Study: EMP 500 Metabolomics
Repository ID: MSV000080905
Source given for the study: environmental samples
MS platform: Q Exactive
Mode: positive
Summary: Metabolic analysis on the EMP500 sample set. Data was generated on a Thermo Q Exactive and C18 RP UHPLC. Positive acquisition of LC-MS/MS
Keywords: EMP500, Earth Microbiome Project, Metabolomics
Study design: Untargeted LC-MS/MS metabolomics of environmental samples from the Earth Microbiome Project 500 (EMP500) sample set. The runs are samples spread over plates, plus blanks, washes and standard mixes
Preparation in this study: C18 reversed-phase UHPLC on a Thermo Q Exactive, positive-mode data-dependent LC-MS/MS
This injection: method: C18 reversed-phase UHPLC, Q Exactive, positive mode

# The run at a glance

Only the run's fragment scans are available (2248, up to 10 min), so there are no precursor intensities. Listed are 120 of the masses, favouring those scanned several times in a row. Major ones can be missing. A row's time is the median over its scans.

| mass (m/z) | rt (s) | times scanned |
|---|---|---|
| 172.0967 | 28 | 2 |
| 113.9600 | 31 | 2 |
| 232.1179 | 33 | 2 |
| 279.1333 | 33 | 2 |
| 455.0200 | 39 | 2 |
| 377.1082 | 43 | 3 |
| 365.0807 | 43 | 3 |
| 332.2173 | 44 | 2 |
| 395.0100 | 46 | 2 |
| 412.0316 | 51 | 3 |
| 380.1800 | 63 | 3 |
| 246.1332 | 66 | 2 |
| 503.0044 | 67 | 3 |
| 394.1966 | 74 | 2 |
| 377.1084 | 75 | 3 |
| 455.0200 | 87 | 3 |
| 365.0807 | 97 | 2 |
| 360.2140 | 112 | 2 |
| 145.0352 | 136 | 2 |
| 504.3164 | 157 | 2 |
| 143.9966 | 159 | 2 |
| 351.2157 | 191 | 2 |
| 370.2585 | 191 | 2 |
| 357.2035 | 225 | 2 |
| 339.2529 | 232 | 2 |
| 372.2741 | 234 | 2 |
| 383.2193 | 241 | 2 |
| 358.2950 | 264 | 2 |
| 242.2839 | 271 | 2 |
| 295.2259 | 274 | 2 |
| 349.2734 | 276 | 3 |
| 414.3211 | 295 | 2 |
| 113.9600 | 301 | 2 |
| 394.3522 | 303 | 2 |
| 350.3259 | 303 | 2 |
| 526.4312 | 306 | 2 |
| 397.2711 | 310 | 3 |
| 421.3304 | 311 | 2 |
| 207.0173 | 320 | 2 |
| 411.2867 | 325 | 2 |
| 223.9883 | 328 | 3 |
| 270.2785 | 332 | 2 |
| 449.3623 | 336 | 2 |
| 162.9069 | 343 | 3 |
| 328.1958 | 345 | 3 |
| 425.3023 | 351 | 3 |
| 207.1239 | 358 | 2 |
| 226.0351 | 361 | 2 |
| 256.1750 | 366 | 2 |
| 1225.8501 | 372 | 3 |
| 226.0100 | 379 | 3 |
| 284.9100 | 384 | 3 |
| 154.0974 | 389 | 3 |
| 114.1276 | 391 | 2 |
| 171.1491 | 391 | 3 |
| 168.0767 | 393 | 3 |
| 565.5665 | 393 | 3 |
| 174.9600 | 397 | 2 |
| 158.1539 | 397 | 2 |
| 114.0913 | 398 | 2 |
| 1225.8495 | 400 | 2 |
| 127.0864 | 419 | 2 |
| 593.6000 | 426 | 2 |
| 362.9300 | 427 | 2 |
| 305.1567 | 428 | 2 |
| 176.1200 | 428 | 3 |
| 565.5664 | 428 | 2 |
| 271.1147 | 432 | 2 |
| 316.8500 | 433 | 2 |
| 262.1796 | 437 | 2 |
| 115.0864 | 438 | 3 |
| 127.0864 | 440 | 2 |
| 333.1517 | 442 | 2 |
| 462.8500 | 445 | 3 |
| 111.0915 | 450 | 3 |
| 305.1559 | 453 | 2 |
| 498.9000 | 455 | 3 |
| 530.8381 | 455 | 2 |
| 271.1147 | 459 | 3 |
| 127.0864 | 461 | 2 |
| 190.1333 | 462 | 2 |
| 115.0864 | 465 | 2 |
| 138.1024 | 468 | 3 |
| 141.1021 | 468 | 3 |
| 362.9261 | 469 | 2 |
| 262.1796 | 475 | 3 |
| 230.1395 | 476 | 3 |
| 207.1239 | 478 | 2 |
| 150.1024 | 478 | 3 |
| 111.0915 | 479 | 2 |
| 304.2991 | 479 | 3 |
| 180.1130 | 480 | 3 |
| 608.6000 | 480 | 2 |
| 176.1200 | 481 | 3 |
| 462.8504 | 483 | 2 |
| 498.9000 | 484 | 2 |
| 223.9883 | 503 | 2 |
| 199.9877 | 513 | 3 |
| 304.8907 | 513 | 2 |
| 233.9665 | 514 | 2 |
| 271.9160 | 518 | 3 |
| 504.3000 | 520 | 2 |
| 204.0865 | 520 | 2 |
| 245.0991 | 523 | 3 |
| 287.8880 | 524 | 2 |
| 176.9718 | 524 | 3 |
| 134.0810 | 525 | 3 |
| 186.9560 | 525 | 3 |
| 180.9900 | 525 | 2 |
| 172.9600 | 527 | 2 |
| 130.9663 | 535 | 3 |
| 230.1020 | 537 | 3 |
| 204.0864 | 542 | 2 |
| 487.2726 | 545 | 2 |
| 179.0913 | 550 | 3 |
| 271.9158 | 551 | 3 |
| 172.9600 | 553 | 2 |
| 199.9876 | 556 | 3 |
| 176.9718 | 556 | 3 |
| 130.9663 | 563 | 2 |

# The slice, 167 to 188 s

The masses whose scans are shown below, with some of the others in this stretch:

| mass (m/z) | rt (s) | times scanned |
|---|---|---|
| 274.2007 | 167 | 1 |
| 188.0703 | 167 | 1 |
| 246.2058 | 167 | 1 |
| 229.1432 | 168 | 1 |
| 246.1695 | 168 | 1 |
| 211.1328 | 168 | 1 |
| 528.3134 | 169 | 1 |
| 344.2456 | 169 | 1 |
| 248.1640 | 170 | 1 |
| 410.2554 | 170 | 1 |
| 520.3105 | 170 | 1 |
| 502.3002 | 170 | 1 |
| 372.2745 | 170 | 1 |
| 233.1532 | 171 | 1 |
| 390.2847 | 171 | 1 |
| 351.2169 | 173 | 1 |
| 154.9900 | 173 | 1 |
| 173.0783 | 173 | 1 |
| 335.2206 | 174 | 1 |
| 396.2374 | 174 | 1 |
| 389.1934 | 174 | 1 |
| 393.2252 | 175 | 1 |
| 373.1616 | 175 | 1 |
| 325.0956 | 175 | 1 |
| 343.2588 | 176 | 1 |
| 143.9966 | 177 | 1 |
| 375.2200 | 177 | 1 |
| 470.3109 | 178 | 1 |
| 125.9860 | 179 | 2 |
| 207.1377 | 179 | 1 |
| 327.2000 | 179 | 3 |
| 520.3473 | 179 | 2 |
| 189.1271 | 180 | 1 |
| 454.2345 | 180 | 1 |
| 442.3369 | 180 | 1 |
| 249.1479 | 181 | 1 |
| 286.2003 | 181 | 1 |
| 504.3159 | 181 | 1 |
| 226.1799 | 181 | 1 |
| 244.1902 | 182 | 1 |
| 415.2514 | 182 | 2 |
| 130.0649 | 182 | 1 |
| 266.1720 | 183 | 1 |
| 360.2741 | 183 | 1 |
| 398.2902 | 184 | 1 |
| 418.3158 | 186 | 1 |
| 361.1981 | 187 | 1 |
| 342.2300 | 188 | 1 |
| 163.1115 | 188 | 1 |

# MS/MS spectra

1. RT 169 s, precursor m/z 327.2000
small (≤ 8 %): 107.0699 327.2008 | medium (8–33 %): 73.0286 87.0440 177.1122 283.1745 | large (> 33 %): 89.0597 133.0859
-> Likely heptaethylene glycol, OCCOCCOCCOCCOCCOCCOCCO (C14H30O8, [M+H]+). (p = 0.74). Class: Organooxygen compounds.
Possible structures for C14H30O8 [M+H]+ (probability): 0.74 heptaethylene glycol, OCCOCCOCCOCCOCCOCCOCCO; 0.26 none of these
Peaks: 73.0286 C3H5O2+; 87.0440 C4H7O2+; 89.0597 C4H9O2+ from *CCOCCO; 133.0859 C6H13O3+ from *CCOCCOCCO; 177.1122 C8H17O4+ from *CCOCCOCCOCCO; 283.1745 C12H27O7+ (loss of C2H4O); 327.2008 C14H31O8+ precursor

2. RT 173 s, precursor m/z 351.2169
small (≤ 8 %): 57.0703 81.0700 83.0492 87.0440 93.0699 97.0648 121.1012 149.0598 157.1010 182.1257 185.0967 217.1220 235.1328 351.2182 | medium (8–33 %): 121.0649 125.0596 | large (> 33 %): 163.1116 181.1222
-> Ion formula C20H31O5+; adduct and structure open. A better scan would help confirm this. (p = 0.91).
Peaks: 57.0703 C4H9+; 81.0700 C6H9+; 87.0440 C4H7O2+; 93.0699 C7H9+; 121.0649 C8H9O+; 121.1012 C9H13+; 125.0596 C7H9O2+; 149.0598 C9H9O2+; 157.1010 C12H13+; 163.1116 C11H15O+; 181.1222 C11H17O2+; 185.0967 C13H13O+; 217.1220 C14H17O2+; 235.1328 C14H19O3+; 351.2182 C20H31O5+ precursor

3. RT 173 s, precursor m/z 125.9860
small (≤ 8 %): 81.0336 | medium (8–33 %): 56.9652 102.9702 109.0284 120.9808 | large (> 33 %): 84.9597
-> Reads as calcium adduct ion (CaC3H4NO2+). (p = 0.65)

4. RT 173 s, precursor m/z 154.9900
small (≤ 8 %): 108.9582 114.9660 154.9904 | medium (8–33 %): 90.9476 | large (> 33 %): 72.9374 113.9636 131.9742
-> Reads as inorganic or metal-containing ion. (p = 0.80)

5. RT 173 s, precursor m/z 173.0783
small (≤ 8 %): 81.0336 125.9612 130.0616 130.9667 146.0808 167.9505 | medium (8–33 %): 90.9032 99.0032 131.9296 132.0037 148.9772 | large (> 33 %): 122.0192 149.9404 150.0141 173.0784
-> Ion formula C6H14NaO4+; adduct and structure open. This ion alone may not settle the call. Much of the strong signal is not assigned to this ion.

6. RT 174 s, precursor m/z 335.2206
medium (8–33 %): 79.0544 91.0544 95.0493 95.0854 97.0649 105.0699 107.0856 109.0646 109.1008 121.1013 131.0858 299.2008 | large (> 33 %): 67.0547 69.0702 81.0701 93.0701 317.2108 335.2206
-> Ion formula C20H31O4+; adduct and structure open. (p = 1.00).
Peaks: 67.0547 C5H7+; 69.0702 C5H9+; 79.0544 C6H7+; 81.0701 C6H9+; 91.0544 C7H7+; 93.0701 C7H9+; 95.0493 C6H7O+; 95.0854 C7H11+; 97.0649 C6H9O+; 105.0699 C8H9+; 107.0856 C8H11+; 109.0646 C7H9O+; 109.1008 C8H13+; 121.1013 C9H13+; 131.0858 C10H11+; 299.2008 C20H27O2+ (loss of 2 H2O); 317.2108 C20H29O3+ (loss of H2O); 335.2206 C20H31O4+ precursor

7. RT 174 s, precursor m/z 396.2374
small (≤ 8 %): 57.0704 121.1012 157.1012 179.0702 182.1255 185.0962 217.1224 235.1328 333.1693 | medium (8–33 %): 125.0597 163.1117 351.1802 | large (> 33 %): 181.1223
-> C21H34NO6+; most likely C21H30O6 as [M+NH4]+. No structure assigned. (p = 0.82).
Peaks: 125.0597 C7H9O2+; 163.1117 C11H15O+; 181.1223 C11H17O2+; 217.1224 C14H17O2+; 235.1328 C14H19O3+; 351.1802 C19H27O6+ (loss of C2H7N)

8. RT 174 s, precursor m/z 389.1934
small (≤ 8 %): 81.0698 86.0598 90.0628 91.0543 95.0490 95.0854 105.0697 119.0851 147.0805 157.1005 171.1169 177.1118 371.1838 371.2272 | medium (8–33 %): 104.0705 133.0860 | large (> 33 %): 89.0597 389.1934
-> Best ion formula, uncertain: C20H30NaO6+. A better scan would help confirm this. (p = 0.75).
Peaks: 81.0698 C6H9+; 89.0597 C4H9O2+; 91.0543 C7H7+; 95.0490 C6H7O+; 95.0854 C7H11+; 105.0697 C8H9+; 119.0851 C9H11+; 133.0860 C6H13O3+; 147.0805 C10H11O+; 157.1005 C12H13+; 171.1169 C13H15+; 177.1118 C8H17O4+; 371.1838 C20H28NaO5+ (loss of H2O); 389.1934 C20H30NaO6+ precursor

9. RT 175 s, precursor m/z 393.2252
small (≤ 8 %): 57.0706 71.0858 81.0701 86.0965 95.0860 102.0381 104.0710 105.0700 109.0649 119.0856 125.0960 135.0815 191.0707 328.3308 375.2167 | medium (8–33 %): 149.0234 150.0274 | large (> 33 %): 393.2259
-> Losses from the precursor: H2O to 375.2167. Fragments with one fitting formula: 119.0856 C9H11+, 105.0700 C8H9+, 104.0710 C4H10NO2+, 95.0860 C7H11+, 86.0965 C5H12N+, 81.0701 C6H9+, 71.0858 C5H11+, 57.0706 C4H9+. No confident formula. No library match.

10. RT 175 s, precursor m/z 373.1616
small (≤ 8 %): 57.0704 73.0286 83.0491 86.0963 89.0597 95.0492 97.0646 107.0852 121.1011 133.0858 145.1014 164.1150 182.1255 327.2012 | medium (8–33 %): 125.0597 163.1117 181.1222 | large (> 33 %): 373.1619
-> Best ion formula, uncertain: C19H26NaO6+. This ion alone may not settle the call. (p = 0.60).
Peaks: 57.0704 C4H9+; 73.0286 C3H5O2+; 83.0491 C5H7O+; 89.0597 C4H9O2+; 95.0492 C6H7O+; 97.0646 C6H9O+; 121.1011 C9H13+; 125.0597 C7H9O2+; 133.0858 C6H13O3+; 145.1014 C11H13+; 163.1117 C11H15O+; 181.1222 C11H17O2+; 373.1619 C19H26NaO6+ precursor

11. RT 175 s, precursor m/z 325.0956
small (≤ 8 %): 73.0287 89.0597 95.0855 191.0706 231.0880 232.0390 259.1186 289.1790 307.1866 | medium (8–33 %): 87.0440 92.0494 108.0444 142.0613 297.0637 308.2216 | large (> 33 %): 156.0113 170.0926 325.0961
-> C13H17N4O4S+; most likely C13H16N4O4S as [M+H]+. No structure assigned. (p = 0.96). Class: Benzene and substituted derivatives.
Possible structures for C13H16N4O4S [M+H]+ (probability): 0.09 CCOc1nc(NS(=O)(=O)c2ccc(N)cc2)cc(OC)n1 (in silico); 0.05 CCOc1cc(NS(=O)(=O)c2ccc(N)cc2)nc(OC)n1 (in silico); 0.03 CCOc1cc(OC)nc(NS(=O)(=O)c2ccc(N)cc2)n1 (in silico); 0.83 none of these
Peaks: 73.0287 C3H5O2+; 87.0440 C4H7O2+; 92.0494 C6H6N+; 95.0855 C7H11+; 108.0444 C6H6NO+; 142.0613 C5H8N3O2+; 156.0113 C6H6NO2S+; 170.0926 C7H12N3O2+; 231.0880 C11H11N4O2+ (loss of C2H6O2S); 232.0390 C7H10N3O4S+ (loss of C6H7N); 259.1186 C13H15N4O2+ (loss of H2O2S); 297.0637 C11H13N4O4S+ (loss of C2H4); 325.0961 C13H17N4O4S+ precursor

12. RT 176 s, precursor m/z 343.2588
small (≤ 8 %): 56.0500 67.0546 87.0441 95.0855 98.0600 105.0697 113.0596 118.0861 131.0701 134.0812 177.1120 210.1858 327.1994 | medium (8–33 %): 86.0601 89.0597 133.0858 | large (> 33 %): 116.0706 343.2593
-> Ranked ion formulas (unconfirmed): C18H35N2O4+ 0.63. The first would be C18H34N2O4 as [M+H]+. If C18H35N2O4+: assigned product ions: 210.1858 C13H24NO+, 134.0812 C5H12NO3+, 116.0706 C5H10NO2+, 87.0441 C4H7O2+, 86.0601 C4H8NO+. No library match.

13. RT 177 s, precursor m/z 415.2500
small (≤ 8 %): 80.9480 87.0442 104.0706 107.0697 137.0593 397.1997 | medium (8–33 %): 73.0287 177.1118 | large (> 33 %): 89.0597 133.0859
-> Fragments with one fitting formula: 104.0706 C4H10NO2+, 89.0597 C4H9O2+, 87.0442 C4H7O2+, 73.0287 C3H5O2+. No confident formula. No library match.

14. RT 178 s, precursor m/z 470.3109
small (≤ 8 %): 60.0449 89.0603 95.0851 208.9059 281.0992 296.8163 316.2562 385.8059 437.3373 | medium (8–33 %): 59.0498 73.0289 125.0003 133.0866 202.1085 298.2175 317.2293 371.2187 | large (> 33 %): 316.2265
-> Fragments with one fitting formula: 133.0866 C6H13O3+, 95.0851 C7H11+, 89.0603 C4H9O2+, 73.0289 C3H5O2+, 60.0449 C2H6NO+, 59.0498 C3H7O+. No confident formula. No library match.

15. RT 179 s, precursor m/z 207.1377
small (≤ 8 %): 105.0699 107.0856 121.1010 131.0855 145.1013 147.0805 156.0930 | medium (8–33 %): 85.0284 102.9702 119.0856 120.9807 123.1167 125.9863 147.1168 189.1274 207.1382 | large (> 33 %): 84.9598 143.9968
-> C13H19O2+; most likely C13H18O2 as [M+H]+. No structure assigned. Much of the strong signal is not assigned to this ion.

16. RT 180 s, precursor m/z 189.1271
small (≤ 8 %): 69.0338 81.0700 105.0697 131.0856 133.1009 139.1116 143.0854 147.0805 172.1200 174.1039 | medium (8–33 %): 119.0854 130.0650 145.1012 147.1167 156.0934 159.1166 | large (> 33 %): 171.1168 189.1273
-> Appears at about the same time as scan 15, and together they fit one molecule, C13H18O2, as [M+H]+ there and [M+H-H2O]+ here. That would make the ion C13H17O+.
Peaks: 69.0338 C4H5O+; 81.0700 C6H9+; 105.0697 C8H9+ (loss of C5H8O); 119.0854 C9H11+ (loss of C4H6O); 131.0856 C10H11+ (loss of C3H6O); 133.1009 C10H13+ (loss of C3H4O); 139.1116 C9H15O+ (loss of C4H2); 143.0854 C11H11+ (loss of C2H6O); 145.1012 C11H13+ (loss of C2H4O); 147.0805 C10H11O+ (loss of C3H6); 147.1167 C11H15+ (loss of C2H2O); 156.0934 C12H12+•; 159.1166 C12H15+ (loss of CH2O); 171.1168 C13H15+ (loss of H2O); 174.1039 C12H14O+•; 189.1273 C13H17O+ precursor

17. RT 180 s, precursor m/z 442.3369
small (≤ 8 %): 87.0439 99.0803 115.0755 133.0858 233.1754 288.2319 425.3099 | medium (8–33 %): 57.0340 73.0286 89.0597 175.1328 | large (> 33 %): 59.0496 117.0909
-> Likely PPG (7), CC(O)COC(C)COC(C)COC(C)COC(C)COC(C)COC(C)CO (C21H44O8, [M+NH4]+). (p = 0.85). Class: Organooxygen compounds.
Possible structures for C21H44O8 [M+NH4]+ (probability): 0.85 PPG (7), CC(O)COC(C)COC(C)COC(C)COC(C)COC(C)COC(C)CO; 0.03 CC(O)COCC(C)OCC(C)OCC(C)OCC(C)OCC(C)OCC(C)O; 0.12 none of these
Peaks: 57.0340 C3H5O+; 59.0496 C3H7O+; 73.0286 C3H5O2+; 89.0597 C4H9O2+ from *COC(C)CO; 115.0755 C6H11O2+; 117.0909 C6H13O2+; 133.0858 C6H13O3+; 175.1328 C9H19O3+; 233.1754 C12H25O4+

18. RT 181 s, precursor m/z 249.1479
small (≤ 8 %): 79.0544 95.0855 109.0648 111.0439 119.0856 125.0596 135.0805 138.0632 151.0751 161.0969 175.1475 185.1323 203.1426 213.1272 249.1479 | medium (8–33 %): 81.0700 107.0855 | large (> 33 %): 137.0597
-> Ion formula C15H21O3+; adduct and structure open. (p = 1.00).
Peaks: 79.0544 C6H7+; 81.0700 C6H9+; 95.0855 C7H11+; 107.0855 C8H11+; 109.0648 C7H9O+; 111.0439 C6H7O2+; 137.0597 C8H9O2+; 175.1475 C13H19+ (loss of C2H2O3); 185.1323 C14H17+ (loss of CH2O2 + H2O); 203.1426 C14H19O+ (loss of CH2O2); 249.1479 C15H21O3+ precursor

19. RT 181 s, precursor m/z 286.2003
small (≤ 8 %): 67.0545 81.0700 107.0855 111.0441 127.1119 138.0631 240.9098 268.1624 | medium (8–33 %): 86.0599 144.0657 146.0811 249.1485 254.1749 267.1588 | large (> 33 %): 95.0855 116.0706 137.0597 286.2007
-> Best ion formula, uncertain: C15H28NO4+. (p = 0.68).
Peaks: 67.0545 C5H7+; 81.0700 C6H9+; 86.0599 C4H8NO+; 95.0855 C7H11+; 107.0855 C8H11+; 111.0441 C6H7O2+; 116.0706 C5H10NO2+; 127.1119 C8H15O+; 137.0597 C8H9O2+; 144.0657 C6H10NO3+; 146.0811 C6H12NO3+; 254.1749 C14H24NO3+ (loss of CH4O); 286.2007 C15H28NO4+ precursor

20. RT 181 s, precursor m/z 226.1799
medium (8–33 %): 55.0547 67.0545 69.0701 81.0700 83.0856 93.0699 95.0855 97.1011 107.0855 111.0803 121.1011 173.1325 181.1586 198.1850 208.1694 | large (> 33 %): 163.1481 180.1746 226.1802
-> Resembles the [M+H-H2O]+ spectrum of FA 13:1;O2 (m/z 227.1642); the precursor differs by +HN -O. Ion formula C13H24NO2+. Probably O replaced by NH (such as acid to amide); the site is not known. The scaffold is a hypothesis.
Peaks: 55.0547 C4H7+; 67.0545 C5H7+; 69.0701 C5H9+; 81.0700 C6H9+; 83.0856 C6H11+; 93.0699 C7H9+; 95.0855 C7H11+; 97.1011 C7H13+; 107.0855 C8H11+; 111.0803 C7H11O+; 121.1011 C9H13+; 163.1481 C12H19+ (loss of CH5NO2); 180.1746 C12H22N+ (loss of CH2O2); 181.1586 C12H21O+ (loss of CH3NO); 226.1802 C13H24NO2+ precursor

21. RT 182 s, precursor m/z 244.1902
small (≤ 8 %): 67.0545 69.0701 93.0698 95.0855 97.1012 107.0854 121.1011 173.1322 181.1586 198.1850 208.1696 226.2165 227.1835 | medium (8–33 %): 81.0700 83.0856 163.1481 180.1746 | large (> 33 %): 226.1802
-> C13H26NO3+; most likely C13H25NO3 as [M+H]+. No structure assigned. (p = 0.99). Class: Fatty Acyls.
Possible structures for C13H25NO3 [M+H]+ (probability): 0.21 13-amino-13-oxotridecanoic acid, NC(=O)CCCCCCCCCCCC(=O)O (in silico); 0.79 none of these
Peaks: 81.0700 C6H9+; 83.0856 C6H11+; 95.0855 C7H11+; 97.1012 C7H13+; 107.0854 C8H11+; 121.1011 C9H13+; 163.1481 C12H19+; 180.1746 C12H22N+ (loss of CH2O2 + H2O); 181.1586 C12H21O+ (loss of CH5NO2); 198.1850 C12H24NO+ (loss of CH2O2); 208.1696 C13H22NO+ (loss of 2 H2O); 226.1802 C13H24NO2+ (loss of H2O)

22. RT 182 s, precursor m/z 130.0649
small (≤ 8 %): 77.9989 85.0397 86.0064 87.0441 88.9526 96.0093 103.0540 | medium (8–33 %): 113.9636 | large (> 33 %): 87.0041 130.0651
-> Best ion formula, uncertain: C9H8N+. Possibly formed in the source.

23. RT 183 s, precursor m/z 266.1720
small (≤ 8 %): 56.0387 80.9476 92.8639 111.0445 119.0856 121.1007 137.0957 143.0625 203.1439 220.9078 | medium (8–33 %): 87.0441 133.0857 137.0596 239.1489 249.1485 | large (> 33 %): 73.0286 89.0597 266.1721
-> Elutes with scan 21, and together they fit one molecule, C13H25NO3, as [M+H]+ there and [M+Na]+ here. Going by this scan only: Fragments with one fitting formula: 89.0597 C4H9O2+, 87.0441 C4H7O2+, 73.0286 C3H5O2+. Ranked ion formulas (unconfirmed): C13H25NNaO3+ 0.16. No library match.

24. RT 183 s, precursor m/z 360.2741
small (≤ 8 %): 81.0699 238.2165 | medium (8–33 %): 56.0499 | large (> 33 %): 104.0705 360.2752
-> Best ion formula, uncertain: C19H38NO5+. (p = 0.58).
Peaks: 56.0499 C3H6N+; 104.0705 C4H10NO2+; 238.2165 C15H28NO+; 360.2752 C19H38NO5+ precursor

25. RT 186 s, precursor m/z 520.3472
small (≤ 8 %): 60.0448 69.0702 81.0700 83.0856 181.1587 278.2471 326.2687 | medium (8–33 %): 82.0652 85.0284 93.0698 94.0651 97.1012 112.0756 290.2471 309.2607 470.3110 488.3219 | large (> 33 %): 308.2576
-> C26H50NO9+; most likely C26H49NO9 as [M+H]+. No structure assigned. (p = 0.76).
Peaks: 60.0448 C2H6NO+; 69.0702 C5H9+; 81.0700 C6H9+; 82.0652 C5H8N+; 83.0856 C6H11+; 85.0284 C4H5O2+; 93.0698 C7H9+; 94.0651 C6H8N+; 97.1012 C7H13+; 112.0756 C6H10NO+; 181.1587 C12H21O+; 278.2471 C18H32NO+; 308.2576 C19H34NO2+; 326.2687 C19H36NO3+; 470.3110 C25H44NO7+; 488.3219 C25H46NO8+ (loss of CH4O)

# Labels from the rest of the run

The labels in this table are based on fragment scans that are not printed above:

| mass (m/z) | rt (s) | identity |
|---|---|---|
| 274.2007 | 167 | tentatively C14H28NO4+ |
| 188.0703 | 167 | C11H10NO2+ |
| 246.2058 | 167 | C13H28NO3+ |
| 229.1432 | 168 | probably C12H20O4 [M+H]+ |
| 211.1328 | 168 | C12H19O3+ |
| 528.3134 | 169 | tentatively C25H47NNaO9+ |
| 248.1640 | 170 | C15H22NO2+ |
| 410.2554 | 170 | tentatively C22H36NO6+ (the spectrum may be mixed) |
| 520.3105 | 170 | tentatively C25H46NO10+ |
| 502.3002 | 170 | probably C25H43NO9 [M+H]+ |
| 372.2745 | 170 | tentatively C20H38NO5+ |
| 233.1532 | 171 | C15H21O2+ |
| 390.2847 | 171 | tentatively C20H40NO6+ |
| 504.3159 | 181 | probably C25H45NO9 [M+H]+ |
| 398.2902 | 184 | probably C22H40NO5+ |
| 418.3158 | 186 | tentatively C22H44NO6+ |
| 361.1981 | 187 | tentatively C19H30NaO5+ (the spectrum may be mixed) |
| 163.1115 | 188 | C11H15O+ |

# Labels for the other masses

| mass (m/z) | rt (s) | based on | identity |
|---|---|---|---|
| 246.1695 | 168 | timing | probably [M+NH4]+ of the molecule that gives 229.1432 (C12H20O4) |
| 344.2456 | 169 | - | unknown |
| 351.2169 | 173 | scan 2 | probably C20H31O5+ |
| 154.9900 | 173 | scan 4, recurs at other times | probably an inorganic or metal-containing ion (perhaps background, or a peak's tail) |
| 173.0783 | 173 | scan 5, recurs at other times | probably C6H14NaO4+ (the spectrum may be mixed) (perhaps background, or a peak's tail) |
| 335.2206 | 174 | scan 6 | C20H31O4+ |
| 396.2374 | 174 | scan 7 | probably C21H30O6 [M+NH4]+ |
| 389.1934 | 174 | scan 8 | tentatively C20H30NaO6+ |
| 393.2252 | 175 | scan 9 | unknown |
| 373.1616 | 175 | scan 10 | tentatively C19H26NaO6+ |
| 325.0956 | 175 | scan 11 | probably C13H16N4O4S [M+H]+ |
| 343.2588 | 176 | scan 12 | unknown |
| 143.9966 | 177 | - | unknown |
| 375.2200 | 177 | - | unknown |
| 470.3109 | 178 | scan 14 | unknown |
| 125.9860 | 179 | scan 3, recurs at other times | probably a calcium adduct ion (perhaps background, or a peak's tail) |
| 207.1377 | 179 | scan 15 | probably C13H18O2 [M+H]+ (the spectrum may be mixed) |
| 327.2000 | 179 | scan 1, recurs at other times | likely heptaethylene glycol, C14H30O8 [M+H]+, usually a lab contaminant (perhaps background, or a peak's tail) |
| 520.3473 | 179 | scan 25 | probably C26H49NO9 [M+H]+ |
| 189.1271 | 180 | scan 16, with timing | probably [M+H-H2O]+ of the molecule that gives 207.1377 (C13H18O2) |
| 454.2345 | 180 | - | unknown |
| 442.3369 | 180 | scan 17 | likely PPG (7), C21H44O8 [M+NH4]+, usually a lab contaminant |
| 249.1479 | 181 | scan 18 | C15H21O3+ |
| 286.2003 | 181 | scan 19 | tentatively C15H28NO4+ |
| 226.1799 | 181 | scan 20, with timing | probably [M+H-H2O]+ of the molecule that gives 244.1902 (C13H25NO3) |
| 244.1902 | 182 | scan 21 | probably C13H25NO3 [M+H]+ |
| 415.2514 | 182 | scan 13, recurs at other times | unknown (perhaps background, or a peak's tail) |
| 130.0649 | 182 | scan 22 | tentatively C9H8N+ |
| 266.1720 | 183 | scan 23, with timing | probably [M+Na]+ of the molecule that gives 244.1902 (C13H25NO3) |
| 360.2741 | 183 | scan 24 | tentatively C19H38NO5+ |
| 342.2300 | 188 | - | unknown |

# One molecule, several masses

- At 168 s, 2 masses probably come from one molecule, C12H20O4: 229.1432 [M+H]+ and 246.1695 [M+NH4]+.
- At 179 s, 2 masses probably come from one molecule, C13H18O2: 207.1377 [M+H]+ and 189.1271 [M+H-H2O]+.
- At 182 s, 3 masses probably come from one molecule, C13H25NO3: 244.1902 [M+H]+, 266.1720 [M+Na]+ and 226.1799 [M+H-H2O]+.